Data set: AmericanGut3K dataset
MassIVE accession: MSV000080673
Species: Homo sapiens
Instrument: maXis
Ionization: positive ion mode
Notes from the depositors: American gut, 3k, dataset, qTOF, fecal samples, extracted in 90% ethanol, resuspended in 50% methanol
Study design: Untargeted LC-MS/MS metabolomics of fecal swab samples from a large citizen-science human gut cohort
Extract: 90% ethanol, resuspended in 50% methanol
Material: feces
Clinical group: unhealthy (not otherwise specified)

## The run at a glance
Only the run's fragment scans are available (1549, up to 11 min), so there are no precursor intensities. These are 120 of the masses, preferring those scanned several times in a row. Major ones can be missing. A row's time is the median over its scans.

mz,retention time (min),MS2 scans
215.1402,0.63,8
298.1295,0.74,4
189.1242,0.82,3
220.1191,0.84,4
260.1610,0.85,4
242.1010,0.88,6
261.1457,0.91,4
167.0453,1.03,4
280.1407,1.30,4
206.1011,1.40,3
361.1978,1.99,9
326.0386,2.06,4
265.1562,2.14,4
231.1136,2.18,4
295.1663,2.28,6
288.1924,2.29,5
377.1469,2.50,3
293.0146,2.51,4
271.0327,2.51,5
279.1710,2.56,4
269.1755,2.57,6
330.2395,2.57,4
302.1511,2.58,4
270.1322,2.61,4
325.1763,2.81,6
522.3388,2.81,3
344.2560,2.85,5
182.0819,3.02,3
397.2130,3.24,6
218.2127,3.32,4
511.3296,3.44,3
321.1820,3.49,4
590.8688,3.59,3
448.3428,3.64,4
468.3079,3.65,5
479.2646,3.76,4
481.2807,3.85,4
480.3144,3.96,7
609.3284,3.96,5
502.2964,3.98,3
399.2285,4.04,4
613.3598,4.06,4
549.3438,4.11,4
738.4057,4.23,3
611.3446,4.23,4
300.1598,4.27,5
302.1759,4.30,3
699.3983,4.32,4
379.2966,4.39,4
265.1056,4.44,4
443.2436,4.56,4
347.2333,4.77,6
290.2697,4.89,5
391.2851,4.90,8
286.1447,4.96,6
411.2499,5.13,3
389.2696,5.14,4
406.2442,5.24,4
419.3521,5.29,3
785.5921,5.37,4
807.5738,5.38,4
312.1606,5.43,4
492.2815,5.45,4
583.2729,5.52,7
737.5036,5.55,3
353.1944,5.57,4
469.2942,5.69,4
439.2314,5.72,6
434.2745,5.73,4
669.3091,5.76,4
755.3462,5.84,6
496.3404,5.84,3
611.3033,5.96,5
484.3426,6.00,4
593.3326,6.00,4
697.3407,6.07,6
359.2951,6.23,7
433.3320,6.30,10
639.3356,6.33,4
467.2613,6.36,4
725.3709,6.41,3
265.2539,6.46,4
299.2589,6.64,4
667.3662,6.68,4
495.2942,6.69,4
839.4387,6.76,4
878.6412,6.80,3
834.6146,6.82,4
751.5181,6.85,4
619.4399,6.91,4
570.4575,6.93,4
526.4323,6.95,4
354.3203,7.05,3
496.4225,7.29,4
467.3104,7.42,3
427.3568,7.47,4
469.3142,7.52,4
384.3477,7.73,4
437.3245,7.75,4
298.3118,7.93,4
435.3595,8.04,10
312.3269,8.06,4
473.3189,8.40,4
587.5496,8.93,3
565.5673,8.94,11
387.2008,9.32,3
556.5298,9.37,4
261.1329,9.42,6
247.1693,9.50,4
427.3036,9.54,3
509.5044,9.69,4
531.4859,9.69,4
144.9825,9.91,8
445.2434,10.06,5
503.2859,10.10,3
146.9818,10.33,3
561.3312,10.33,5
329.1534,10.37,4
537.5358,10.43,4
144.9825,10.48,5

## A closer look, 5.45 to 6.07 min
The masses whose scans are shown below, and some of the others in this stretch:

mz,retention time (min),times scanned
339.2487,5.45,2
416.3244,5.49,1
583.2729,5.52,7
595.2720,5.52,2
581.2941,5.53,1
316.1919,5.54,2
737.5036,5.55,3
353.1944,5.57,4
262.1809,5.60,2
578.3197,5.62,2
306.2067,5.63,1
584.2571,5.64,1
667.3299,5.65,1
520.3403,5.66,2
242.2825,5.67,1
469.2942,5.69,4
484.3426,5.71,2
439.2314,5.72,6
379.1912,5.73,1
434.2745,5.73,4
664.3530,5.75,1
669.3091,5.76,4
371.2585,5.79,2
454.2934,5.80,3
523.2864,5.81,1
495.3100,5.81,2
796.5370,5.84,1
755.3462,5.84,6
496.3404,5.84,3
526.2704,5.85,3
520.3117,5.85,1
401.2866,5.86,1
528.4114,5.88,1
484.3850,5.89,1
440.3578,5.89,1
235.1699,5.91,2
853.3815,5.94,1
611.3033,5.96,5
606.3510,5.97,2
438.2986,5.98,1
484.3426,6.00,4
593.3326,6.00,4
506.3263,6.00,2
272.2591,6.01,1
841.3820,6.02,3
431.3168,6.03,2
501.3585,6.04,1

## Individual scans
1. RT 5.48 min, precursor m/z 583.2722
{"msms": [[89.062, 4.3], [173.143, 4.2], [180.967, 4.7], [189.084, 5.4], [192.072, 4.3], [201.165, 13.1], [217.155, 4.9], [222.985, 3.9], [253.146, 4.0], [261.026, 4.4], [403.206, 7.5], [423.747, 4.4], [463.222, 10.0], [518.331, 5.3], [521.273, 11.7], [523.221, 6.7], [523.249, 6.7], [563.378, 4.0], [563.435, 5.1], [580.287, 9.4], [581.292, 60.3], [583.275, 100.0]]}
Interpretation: Ion formula probably C27H44NaO12+. A better scan would help confirm this.

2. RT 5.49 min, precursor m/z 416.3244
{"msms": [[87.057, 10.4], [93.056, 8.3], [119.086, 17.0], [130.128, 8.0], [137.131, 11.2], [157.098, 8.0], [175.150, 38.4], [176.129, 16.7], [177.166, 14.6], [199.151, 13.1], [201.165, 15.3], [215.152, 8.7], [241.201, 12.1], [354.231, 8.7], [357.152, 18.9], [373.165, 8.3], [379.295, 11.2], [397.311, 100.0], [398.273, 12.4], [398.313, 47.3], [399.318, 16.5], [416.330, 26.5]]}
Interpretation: By mass alone: 137.131 C10H17+, 119.086 C9H11+.

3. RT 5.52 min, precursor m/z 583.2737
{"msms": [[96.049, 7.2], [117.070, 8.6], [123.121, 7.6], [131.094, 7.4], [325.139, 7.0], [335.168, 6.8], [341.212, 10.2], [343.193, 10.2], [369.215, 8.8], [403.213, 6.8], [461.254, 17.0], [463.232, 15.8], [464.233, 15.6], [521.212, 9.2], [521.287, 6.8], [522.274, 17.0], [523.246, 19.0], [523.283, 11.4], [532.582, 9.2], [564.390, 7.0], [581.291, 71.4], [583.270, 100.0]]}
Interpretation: Ion formula probably C27H44NaO12+. A better scan would help confirm this.

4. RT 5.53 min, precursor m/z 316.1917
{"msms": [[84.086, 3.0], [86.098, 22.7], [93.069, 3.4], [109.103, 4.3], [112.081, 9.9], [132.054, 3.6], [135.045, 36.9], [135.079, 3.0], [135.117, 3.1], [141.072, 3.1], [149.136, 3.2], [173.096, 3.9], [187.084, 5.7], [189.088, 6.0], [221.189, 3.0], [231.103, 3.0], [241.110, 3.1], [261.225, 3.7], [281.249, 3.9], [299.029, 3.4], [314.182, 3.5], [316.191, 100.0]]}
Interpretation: Ion formula probably C19H26NO3+.

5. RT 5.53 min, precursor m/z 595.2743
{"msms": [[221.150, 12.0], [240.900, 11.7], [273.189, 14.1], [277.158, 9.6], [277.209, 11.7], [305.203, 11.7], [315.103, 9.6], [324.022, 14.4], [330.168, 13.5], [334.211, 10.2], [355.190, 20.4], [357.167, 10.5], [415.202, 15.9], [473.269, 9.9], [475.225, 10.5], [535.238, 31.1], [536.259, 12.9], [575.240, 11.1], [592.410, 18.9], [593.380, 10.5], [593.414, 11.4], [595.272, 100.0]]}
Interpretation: Ion formula probably C28H44NaO12+. A better scan would help confirm this.

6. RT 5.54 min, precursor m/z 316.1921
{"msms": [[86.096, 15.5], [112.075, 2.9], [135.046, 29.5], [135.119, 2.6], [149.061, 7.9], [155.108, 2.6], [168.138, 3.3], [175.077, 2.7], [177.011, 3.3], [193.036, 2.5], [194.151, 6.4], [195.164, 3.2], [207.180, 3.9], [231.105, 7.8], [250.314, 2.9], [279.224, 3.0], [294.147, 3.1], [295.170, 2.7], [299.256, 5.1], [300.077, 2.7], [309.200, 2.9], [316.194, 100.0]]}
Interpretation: By mass alone: 86.096 C5H12N+.

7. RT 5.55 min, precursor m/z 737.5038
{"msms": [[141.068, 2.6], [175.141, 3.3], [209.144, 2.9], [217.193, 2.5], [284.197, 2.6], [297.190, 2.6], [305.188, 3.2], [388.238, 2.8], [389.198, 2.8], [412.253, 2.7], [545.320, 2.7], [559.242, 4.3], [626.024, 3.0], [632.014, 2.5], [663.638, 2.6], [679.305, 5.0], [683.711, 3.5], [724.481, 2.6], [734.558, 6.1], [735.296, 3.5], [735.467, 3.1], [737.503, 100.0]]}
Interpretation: Ion formula C36H74NaO13+; adduct and structure open. Another ion of the same compound would help confirm this.

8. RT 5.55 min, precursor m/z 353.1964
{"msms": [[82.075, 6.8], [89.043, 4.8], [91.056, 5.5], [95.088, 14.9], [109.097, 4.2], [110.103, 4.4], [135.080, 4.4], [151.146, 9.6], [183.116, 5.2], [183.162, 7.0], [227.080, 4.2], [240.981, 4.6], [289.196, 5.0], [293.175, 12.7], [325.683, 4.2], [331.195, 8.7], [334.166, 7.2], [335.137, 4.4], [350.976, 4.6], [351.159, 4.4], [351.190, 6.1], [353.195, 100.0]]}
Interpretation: Ion formula probably C19H29O6+. A better scan would help confirm this.

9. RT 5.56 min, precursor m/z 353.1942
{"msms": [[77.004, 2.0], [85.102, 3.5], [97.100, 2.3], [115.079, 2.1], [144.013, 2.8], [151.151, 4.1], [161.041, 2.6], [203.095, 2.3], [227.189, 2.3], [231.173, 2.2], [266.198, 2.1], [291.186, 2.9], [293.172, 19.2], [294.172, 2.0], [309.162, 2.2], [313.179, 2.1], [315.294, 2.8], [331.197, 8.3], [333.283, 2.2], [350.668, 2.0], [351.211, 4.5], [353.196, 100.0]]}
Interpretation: Precursor loses C2H4O2 to 293.172. By mass alone: 97.100 C7H13+.

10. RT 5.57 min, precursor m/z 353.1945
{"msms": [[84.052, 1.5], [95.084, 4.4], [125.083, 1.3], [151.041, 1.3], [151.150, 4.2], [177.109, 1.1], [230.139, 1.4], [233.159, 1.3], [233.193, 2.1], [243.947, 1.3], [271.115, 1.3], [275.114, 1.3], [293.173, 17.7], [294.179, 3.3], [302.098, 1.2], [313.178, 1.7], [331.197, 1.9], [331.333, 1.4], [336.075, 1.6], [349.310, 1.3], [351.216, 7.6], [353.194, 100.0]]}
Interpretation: Ion formula C17H30NaO6+; adduct and structure open. A better scan would help confirm this.

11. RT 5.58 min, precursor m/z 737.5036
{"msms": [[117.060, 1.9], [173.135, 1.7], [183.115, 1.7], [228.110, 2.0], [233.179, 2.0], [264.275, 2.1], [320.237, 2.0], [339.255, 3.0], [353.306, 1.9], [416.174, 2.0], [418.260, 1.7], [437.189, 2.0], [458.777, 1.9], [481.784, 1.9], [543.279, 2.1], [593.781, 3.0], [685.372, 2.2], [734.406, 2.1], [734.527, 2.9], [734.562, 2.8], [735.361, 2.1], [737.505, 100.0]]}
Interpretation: Ion formula probably C36H74NaO13+. Another ion of the same compound would help confirm this.

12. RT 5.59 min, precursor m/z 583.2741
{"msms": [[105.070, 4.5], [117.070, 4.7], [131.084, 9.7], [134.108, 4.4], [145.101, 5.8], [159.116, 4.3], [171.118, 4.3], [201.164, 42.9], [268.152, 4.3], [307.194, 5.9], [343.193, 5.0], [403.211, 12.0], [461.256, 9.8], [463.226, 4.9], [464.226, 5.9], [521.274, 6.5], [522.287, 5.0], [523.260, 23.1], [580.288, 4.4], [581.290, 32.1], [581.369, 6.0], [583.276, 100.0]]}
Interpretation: Precursor loses C6H12O6 to 403.211. By mass alone: 159.116 C12H15+, 145.101 C11H13+, 117.070 C9H9+, 105.070 C8H9+.

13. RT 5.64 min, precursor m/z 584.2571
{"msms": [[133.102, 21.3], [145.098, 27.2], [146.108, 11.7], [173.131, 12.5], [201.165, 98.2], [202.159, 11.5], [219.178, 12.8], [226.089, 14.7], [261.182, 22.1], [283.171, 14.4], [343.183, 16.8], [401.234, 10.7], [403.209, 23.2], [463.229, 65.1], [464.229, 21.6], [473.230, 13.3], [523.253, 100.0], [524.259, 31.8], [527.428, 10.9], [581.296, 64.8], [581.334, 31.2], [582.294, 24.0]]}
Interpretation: By mass alone: 133.102 C10H13+.

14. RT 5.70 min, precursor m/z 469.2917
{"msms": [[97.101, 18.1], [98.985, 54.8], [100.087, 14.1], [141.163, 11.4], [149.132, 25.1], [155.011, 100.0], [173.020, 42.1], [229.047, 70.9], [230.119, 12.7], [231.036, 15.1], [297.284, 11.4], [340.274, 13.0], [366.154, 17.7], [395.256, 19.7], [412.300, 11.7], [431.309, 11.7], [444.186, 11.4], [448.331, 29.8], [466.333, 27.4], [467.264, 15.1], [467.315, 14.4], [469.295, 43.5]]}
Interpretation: Ion formula probably C22H46O8P+.

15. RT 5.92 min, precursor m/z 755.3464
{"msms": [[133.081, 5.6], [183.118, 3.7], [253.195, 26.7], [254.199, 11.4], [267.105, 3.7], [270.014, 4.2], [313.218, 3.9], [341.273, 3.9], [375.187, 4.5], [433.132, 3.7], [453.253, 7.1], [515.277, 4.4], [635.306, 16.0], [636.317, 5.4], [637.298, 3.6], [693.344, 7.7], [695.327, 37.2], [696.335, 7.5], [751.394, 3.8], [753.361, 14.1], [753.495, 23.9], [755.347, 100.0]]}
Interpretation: Ion formula probably C35H56NaO16+.
Peak assignments: 253.195 C19H25+; 375.187 C14H31O11+; 636.317 C33H48O12+•; 693.344 C34H54NaO13+ (CH2O3 lost); 755.347 precursor

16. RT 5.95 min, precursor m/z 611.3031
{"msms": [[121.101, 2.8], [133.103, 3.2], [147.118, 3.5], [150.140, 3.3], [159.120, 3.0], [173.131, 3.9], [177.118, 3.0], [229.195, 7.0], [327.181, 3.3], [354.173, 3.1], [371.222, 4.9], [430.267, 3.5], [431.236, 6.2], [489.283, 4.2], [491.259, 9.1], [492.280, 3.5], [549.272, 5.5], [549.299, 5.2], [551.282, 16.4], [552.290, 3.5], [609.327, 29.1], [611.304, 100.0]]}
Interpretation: Ion formula probably C29H48NaO12+.

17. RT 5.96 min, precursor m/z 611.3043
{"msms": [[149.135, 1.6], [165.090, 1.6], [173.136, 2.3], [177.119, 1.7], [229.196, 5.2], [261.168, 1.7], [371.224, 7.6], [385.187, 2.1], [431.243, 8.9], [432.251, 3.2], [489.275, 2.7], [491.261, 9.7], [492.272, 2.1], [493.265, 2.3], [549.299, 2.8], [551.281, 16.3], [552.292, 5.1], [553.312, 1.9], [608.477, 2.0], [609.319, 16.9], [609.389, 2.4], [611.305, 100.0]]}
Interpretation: Ion formula probably C29H48NaO12+.

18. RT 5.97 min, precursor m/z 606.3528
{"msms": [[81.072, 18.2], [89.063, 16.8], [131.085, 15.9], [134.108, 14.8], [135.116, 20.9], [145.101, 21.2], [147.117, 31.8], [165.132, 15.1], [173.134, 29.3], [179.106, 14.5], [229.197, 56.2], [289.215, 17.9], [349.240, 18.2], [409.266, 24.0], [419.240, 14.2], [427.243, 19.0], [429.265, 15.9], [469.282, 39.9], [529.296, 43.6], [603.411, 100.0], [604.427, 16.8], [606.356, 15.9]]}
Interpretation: By mass alone: 147.117 C11H15+, 145.101 C11H13+, 135.116 C10H15+, 131.085 C10H11+.

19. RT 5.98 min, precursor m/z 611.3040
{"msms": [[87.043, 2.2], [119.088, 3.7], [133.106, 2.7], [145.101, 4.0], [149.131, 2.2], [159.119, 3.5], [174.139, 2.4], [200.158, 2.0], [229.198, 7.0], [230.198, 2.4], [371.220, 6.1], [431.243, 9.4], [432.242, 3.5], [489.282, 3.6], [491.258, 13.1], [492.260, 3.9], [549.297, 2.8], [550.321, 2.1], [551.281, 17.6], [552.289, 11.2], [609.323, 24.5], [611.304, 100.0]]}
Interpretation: Ion formula probably C29H48NaO12+. A better scan would help confirm this.

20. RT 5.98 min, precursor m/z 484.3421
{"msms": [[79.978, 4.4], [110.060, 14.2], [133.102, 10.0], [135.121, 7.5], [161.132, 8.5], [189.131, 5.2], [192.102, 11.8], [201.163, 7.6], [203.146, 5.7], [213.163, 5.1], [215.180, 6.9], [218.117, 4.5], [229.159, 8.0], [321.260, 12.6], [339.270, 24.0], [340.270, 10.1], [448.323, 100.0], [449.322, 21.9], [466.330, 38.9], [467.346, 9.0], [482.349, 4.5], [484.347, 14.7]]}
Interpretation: Ion formula C30H46NO4+; adduct and structure open. A better scan would help confirm this.

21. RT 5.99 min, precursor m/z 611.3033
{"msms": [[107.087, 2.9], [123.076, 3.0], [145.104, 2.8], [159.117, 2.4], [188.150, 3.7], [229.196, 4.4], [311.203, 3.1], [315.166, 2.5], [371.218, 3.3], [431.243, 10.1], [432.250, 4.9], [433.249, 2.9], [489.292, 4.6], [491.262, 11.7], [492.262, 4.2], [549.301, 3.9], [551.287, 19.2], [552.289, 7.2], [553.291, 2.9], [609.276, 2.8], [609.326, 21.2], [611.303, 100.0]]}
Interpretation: Ion formula probably C29H48NaO12+.

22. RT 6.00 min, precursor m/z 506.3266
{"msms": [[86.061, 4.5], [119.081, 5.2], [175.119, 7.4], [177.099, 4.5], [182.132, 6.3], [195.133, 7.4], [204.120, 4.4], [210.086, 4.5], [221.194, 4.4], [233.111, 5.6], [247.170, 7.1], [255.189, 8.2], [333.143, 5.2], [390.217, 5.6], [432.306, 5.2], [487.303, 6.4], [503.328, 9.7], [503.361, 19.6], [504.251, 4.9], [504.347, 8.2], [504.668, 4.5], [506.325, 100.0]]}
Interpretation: Ion formula probably C30H45NNaO4+. Another ion of the same compound would help confirm this.

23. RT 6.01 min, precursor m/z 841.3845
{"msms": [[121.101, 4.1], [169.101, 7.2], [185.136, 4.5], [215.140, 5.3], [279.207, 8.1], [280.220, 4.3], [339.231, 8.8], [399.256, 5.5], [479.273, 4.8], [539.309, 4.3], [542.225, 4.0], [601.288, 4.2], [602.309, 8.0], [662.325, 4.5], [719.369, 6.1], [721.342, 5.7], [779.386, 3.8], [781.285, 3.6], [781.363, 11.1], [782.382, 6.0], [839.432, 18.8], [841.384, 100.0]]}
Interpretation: Ion formula probably C41H54N8NaO10+. A better scan would help confirm this.
Peak assignments: 121.101 C9H13+; 169.101 C13H13+; 185.136 C6H18N4NaO+; 215.140 C13H20NaO+; 280.220 C11H27N7Na+; 339.231 C23H31O2+; 779.386 C40H52N8NaO7+ (CH2O3 lost); 781.363 C39H50N8NaO8+ (C2H4O2 lost); 782.382 C40H53N7NaO8+ (CHNO2 lost); 841.384 precursor

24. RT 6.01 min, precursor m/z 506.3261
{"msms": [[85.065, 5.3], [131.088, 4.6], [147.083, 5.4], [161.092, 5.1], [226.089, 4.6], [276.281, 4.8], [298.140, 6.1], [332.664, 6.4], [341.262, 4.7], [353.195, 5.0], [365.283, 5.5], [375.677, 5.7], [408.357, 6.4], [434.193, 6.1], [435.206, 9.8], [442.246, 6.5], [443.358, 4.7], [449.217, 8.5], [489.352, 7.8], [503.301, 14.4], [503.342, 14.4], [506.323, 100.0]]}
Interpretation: Ion formula C30H45NNaO4+; adduct and structure open. Another ion of the same compound would help confirm this.

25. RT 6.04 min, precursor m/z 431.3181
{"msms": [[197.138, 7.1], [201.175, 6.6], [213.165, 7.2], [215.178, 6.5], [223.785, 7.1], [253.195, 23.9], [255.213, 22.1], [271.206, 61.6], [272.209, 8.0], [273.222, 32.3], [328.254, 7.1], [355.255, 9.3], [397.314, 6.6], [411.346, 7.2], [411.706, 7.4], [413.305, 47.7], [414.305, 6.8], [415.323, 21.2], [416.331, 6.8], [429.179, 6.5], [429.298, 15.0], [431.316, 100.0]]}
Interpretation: Ion formula C27H43O4+; adduct and structure open. Class: Steroids and steroid derivatives. A better scan would help confirm this.
Peak assignments: 215.178 C16H23+; 253.195 C19H25+; 271.206 C19H27O+; 273.222 C19H29O+; 413.305 C27H41O3+ (H2O lost); 431.316 precursor

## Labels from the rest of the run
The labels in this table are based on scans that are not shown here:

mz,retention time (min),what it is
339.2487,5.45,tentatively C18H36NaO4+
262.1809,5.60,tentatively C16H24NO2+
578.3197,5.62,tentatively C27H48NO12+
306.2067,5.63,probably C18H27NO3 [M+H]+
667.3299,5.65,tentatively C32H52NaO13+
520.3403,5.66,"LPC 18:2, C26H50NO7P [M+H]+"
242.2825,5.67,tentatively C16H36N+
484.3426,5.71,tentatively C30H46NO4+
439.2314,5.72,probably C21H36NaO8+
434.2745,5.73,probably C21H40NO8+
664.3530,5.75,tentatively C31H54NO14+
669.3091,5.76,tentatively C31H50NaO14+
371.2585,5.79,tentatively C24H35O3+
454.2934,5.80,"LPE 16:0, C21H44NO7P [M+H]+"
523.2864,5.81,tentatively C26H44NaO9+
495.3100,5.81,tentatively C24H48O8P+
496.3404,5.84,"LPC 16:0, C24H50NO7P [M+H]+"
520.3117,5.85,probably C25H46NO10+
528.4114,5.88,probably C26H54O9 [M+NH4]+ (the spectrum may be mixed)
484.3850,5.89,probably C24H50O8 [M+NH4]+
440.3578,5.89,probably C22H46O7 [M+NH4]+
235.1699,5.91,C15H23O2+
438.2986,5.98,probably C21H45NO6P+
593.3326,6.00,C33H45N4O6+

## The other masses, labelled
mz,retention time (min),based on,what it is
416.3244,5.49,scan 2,unknown
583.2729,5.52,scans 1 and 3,tentatively C27H44NaO12+
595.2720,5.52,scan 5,tentatively C28H44NaO12+
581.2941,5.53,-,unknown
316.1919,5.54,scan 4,tentatively C19H26NO3+
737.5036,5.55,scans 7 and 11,probably C36H74NaO13+
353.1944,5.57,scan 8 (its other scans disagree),tentatively C19H29O6+
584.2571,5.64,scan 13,unknown
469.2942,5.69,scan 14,tentatively C22H46O8P+
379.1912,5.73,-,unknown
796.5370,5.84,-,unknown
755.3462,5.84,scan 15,tentatively C35H56NaO16+
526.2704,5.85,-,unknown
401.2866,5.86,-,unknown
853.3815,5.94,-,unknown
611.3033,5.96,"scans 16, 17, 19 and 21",tentatively C29H48NaO12+
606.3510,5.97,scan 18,unknown
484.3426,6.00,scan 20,probably C30H46NO4+
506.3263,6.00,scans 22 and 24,tentatively C30H45NNaO4+
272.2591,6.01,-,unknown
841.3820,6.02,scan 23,tentatively C41H54N8NaO10+
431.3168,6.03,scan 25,probably C27H43O4+
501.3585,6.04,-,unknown